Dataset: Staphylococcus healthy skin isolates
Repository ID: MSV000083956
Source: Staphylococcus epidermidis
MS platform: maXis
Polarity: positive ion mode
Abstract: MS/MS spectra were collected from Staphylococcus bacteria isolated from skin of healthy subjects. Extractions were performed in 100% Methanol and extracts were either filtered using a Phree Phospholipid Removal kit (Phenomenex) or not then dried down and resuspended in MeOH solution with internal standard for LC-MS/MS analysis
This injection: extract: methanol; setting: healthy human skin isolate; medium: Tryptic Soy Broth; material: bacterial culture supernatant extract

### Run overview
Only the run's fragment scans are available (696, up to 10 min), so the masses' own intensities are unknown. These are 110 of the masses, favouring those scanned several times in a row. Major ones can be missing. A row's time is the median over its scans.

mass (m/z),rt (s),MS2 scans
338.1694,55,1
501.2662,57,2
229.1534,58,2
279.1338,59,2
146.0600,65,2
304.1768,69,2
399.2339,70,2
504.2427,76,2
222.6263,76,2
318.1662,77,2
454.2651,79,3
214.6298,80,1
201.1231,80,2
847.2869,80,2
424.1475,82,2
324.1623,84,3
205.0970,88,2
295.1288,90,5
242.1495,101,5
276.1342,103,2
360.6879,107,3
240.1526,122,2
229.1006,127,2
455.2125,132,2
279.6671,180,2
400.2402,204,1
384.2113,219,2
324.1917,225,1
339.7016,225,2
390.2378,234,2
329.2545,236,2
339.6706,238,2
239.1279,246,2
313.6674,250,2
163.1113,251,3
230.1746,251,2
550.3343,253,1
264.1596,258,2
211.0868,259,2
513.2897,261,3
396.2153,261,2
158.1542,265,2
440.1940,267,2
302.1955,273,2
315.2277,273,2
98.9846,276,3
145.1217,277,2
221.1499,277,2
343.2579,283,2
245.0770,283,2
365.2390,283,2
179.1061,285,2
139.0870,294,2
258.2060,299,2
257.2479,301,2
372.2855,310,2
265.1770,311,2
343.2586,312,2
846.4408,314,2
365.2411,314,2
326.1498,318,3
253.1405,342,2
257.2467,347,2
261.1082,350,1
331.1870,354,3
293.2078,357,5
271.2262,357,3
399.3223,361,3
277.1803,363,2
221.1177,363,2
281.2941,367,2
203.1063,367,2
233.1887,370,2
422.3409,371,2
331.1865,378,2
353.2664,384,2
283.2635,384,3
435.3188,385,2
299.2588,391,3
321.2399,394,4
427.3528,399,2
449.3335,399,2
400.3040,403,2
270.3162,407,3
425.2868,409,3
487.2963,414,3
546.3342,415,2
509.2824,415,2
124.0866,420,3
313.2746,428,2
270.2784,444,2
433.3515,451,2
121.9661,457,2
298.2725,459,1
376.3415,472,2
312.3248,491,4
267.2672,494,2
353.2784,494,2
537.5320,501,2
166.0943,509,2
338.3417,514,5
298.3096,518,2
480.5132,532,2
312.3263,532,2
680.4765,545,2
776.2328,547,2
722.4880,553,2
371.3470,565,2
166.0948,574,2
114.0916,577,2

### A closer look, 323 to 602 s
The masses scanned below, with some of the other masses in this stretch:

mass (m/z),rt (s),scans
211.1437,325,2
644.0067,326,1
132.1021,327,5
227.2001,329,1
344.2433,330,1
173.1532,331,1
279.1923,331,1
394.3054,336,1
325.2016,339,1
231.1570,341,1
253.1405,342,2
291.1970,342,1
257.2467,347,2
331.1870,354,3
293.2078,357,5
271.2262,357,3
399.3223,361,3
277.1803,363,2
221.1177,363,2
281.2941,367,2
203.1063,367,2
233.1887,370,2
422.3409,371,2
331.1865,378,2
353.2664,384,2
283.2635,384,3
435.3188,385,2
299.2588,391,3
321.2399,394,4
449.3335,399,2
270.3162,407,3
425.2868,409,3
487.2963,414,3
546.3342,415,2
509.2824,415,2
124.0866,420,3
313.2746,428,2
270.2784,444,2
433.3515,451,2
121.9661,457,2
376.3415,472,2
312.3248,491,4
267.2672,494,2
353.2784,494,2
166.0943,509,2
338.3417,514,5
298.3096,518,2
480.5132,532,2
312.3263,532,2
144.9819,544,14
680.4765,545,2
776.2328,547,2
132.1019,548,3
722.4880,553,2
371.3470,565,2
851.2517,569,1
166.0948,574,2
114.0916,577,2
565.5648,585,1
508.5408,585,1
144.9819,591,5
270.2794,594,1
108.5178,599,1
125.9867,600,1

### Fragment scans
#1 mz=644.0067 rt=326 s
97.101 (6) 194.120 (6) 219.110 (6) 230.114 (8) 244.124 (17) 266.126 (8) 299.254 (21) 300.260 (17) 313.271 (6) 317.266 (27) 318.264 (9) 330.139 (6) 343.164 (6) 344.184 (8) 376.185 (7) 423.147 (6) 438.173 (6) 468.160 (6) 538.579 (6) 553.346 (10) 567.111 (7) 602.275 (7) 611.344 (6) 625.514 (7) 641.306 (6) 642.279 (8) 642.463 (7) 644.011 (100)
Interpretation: By mass alone: 97.101 C7H13+.

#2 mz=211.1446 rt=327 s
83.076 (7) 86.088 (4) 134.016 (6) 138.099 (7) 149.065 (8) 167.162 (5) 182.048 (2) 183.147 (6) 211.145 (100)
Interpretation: Composition C11H19N2O2+; not identified further. A better scan would help confirm this.

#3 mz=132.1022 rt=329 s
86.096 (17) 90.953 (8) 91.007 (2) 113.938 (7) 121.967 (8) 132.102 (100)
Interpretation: Ion C6H14NO2+, likely [M+H]+ of C6H13NO2; structure open.

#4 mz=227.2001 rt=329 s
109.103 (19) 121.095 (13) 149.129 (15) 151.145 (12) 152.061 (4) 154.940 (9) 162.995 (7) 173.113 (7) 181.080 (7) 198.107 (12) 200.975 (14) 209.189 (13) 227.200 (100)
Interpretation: Ion formula probably C14H27O2+. A better scan would help confirm this.

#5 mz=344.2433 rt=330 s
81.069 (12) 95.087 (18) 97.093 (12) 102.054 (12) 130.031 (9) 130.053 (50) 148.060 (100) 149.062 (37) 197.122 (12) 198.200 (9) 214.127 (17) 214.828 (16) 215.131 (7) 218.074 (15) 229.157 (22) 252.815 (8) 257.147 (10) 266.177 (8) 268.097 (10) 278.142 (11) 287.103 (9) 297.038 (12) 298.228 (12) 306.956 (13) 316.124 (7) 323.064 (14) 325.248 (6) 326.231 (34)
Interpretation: Ion C18H34NO5+, likely [M+H]+ of C18H33NO5; structure open. Some main peaks are unassigned, so the spectrum may be mixed.

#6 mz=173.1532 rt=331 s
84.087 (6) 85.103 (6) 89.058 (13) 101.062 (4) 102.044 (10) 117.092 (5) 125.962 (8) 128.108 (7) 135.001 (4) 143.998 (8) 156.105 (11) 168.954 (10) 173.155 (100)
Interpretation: Ion C10H21O2+, likely [M+H]+ of C10H20O2; structure open.

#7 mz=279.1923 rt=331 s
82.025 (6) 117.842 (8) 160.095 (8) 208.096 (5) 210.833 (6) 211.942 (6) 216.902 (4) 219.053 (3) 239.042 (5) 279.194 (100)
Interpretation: Ion formula probably C15H28NaO3+. This ion alone may not settle the call.

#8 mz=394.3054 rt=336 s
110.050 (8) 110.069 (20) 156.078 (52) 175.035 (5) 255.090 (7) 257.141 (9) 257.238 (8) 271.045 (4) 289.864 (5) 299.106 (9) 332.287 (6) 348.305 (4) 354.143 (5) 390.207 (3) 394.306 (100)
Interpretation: [M+H]+ of C22H39N3O3; a weak lead is C16:0 N-Acyl Histidine, CCCCCCCCCCCCCCCC(=O)NC(Cc1cnc[nH]1)C(=O)O or something close to it.

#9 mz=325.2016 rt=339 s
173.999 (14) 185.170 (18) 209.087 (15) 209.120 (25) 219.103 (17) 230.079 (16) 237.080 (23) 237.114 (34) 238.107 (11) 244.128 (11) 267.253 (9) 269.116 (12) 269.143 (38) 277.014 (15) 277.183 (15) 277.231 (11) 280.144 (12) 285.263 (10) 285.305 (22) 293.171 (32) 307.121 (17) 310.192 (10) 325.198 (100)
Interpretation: Ion formula probably C18H29O5+. A better scan would help confirm this. Some main peaks are unassigned, so the spectrum may be mixed.

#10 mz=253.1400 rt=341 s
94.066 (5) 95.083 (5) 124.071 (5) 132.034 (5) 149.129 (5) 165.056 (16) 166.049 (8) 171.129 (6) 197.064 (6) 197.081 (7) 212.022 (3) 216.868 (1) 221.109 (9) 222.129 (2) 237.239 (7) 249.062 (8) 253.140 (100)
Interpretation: Ion formula probably C14H21O4+. A better scan would help confirm this.

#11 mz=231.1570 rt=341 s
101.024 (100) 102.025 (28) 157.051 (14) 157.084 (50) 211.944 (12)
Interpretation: Tentatively Dibutyl succinate, CCCCOC(=O)CCC(=O)OCCCC (C12H22O4, [M+H]+). (p = 0.60).
Structure candidates for C12H22O4 [M+H]+, most likely first:
  60% Dibutyl succinate, CCCCOC(=O)CCC(=O)OCCCC
  40% something else
Peak assignments:
  101.024 = C4H5O3+ (loss of C8H18O)
  157.084 = C8H13O3+ (loss of C4H10O)

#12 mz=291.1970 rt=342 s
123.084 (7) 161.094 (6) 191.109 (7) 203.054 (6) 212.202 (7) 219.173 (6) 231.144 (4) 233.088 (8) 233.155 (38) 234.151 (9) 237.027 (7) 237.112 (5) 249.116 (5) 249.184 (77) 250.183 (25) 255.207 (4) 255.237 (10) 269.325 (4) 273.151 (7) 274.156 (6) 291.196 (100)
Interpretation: Composition C18H27O3+; not identified further. A better scan would help confirm this. (p = 0.92).
Structure candidates for C18H26O3 [M+H]+, most likely first:
  12% Octinoxate, CCCCC(CC)COC(=O)C=Cc1ccc(OC)cc1
  3% COc1cc(C)c(OC(C)=O)c2c1C(C)CCC2C(C)C
  85% something else
Peak assignments:
  161.094 = C11H13O+ (loss of C7H14O2)
  219.173 = C15H23O+ (loss of C3H4O2)
  233.155 = C15H21O2+ (loss of C3H6O)
  249.184 = C16H25O2+ (loss of C2H2O)
  291.196 = C18H27O3+ (precursor)

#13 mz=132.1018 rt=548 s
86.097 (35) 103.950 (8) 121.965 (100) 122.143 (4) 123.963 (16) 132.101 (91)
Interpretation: Composition C6H14NO2+; not identified further. A better scan would help confirm this.

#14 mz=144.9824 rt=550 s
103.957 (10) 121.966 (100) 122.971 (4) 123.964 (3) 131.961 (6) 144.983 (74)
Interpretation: Ion formula probably C5H2N2NaS+. A better scan would help confirm this. Some main peaks are unassigned, so the spectrum may be mixed.

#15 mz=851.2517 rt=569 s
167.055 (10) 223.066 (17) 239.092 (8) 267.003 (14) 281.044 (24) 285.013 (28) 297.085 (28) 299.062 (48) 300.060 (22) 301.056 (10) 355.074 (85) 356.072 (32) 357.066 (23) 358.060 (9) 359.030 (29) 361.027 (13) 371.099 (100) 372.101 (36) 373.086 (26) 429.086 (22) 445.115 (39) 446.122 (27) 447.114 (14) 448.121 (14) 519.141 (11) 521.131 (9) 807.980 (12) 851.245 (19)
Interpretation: Likely siloxane background ion. (p = 0.95)

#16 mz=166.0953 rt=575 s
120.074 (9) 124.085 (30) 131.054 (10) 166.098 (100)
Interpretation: Ion C8H12N3O+, likely [M+H]+ of C8H11N3O; structure open. (p = 0.84). Class: Organonitrogen compounds. A better scan would help confirm this.
Structure candidates for C8H11N3O [M+H]+, most likely first:
  17% N-(4,6-dimethylpyrimidin-2-yl)acetamide, CC(=O)Nc1nc(C)cc(C)n1
  83% something else
Peak assignments:
  124.085 = C6H10N3+ (loss of C2H2O)
  166.098 = C8H12N3O+ (precursor)

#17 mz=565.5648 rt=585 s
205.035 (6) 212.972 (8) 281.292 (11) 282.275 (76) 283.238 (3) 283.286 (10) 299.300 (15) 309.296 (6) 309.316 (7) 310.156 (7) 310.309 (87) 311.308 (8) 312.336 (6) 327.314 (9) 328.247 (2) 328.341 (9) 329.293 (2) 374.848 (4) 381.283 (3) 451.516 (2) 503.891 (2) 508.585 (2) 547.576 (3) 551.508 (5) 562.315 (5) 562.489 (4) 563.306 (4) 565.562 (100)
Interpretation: [M+H]+ of C36H72N2O2; probably N-[2-(hexadecanoylamino)ethyl]octadecanamide, CCCCCCCCCCCCCCCCCC(=O)NCCNC(=O)CCCCCCCCCCCCCCC or a near isomer. (p = 0.76). Class: Fatty Acyls.
Peak assignments:
  281.292 = C18H37N2+
  309.316 = C21H41O+
  310.309 = C20H40NO+
  311.308 = C19H39N2O+
  565.562 = C36H73N2O2+ (precursor)

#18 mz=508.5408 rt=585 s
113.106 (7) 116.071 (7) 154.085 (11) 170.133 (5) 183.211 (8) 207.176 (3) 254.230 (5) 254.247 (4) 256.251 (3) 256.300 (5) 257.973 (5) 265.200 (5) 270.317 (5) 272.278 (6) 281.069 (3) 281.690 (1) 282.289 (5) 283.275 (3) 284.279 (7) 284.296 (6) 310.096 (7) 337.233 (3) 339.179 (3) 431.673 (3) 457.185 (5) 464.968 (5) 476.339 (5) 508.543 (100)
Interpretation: By mass alone: 116.071 C5H10NO2+, 113.106 C6H13N2+.

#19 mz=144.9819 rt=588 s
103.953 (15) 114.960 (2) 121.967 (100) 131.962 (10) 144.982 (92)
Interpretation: Likely inorganic or metal-containing ion. (p = 0.80)

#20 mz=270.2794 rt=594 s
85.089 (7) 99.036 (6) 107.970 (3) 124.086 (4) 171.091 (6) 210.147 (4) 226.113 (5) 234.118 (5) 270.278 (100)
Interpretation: Ion formula probably C17H36NO+. A better scan would help confirm this.

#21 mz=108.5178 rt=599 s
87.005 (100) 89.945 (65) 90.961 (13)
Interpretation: Likely inorganic or metal-containing ion. A better scan would help confirm this. (p = 0.77)

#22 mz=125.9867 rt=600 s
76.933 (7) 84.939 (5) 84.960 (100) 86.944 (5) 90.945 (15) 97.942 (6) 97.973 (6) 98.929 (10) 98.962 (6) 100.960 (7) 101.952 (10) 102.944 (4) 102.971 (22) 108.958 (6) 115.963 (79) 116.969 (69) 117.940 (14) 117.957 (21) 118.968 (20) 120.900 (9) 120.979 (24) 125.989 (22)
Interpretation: Likely inorganic or metal-containing ion. (p = 0.80)

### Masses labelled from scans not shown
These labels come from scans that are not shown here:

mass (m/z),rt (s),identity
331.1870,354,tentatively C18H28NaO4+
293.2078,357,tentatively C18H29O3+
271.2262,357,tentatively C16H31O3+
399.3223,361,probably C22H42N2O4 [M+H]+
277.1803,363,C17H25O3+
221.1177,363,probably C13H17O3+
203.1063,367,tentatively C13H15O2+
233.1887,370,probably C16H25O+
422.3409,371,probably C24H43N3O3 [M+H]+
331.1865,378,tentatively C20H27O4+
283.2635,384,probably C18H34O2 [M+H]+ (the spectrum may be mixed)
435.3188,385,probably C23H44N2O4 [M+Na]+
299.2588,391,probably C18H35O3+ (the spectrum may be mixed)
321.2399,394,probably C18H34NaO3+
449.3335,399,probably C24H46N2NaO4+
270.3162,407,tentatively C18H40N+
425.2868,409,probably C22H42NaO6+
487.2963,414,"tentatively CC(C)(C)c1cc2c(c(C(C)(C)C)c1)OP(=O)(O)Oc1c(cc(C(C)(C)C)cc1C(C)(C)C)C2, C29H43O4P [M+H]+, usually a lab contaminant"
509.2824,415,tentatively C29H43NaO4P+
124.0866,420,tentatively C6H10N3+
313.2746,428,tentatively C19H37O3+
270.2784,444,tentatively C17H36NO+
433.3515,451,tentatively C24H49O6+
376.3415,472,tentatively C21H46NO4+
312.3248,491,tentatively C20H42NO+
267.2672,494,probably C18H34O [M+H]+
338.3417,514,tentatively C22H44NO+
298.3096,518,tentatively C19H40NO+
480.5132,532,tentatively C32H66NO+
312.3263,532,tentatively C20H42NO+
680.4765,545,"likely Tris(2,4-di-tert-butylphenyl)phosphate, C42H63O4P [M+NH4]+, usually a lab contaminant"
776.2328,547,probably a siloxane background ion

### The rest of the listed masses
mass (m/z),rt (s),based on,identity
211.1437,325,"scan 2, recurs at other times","probably C11H19N2O2+ (perhaps background, or a peak's tail)"
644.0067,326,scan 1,not assigned
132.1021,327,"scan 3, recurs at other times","probably C6H13NO2 [M+H]+ (perhaps background, or a peak's tail)"
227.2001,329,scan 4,tentatively C14H27O2+
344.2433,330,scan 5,probably C18H33NO5 [M+H]+ (the spectrum may be mixed)
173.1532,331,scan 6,probably C10H20O2 [M+H]+
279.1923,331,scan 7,tentatively C15H28NaO3+
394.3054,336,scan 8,"tentatively C16:0 N-Acyl Histidine or an isomer, C22H39N3O3 [M+H]+"
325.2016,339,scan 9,tentatively C18H29O5+ (the spectrum may be mixed)
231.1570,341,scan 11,"tentatively Dibutyl succinate, C12H22O4 [M+H]+, usually a lab contaminant"
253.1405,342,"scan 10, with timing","tentatively C14H21O4+, though it may just be [M+Na]+ of the molecule that gives 231.1570 (tentatively Dibutyl succinate), usually a lab contaminant"
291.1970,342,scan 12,probably C18H27O3+
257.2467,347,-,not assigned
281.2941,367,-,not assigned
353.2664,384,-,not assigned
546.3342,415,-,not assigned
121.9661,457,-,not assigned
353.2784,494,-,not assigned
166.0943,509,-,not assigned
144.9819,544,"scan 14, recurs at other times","tentatively C5H2N2NaS+ (the spectrum may be mixed) (perhaps background, or a peak's tail)"
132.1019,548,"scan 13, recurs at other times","probably C6H14NO2+ (perhaps background, or a peak's tail)"
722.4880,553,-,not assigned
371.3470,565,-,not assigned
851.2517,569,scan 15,probably a siloxane background ion
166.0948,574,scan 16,probably C8H11N3O [M+H]+
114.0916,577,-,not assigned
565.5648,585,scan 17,"likely N-[2-(hexadecanoylamino)ethyl]octadecanamide or an isomer, C36H72N2O2 [M+H]+, usually a lab contaminant"
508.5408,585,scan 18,not assigned
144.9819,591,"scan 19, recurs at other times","probably an inorganic or metal-containing ion (perhaps background, or a peak's tail)"
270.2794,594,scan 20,tentatively C17H36NO+
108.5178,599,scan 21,probably an inorganic or metal-containing ion
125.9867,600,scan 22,probably an inorganic or metal-containing ion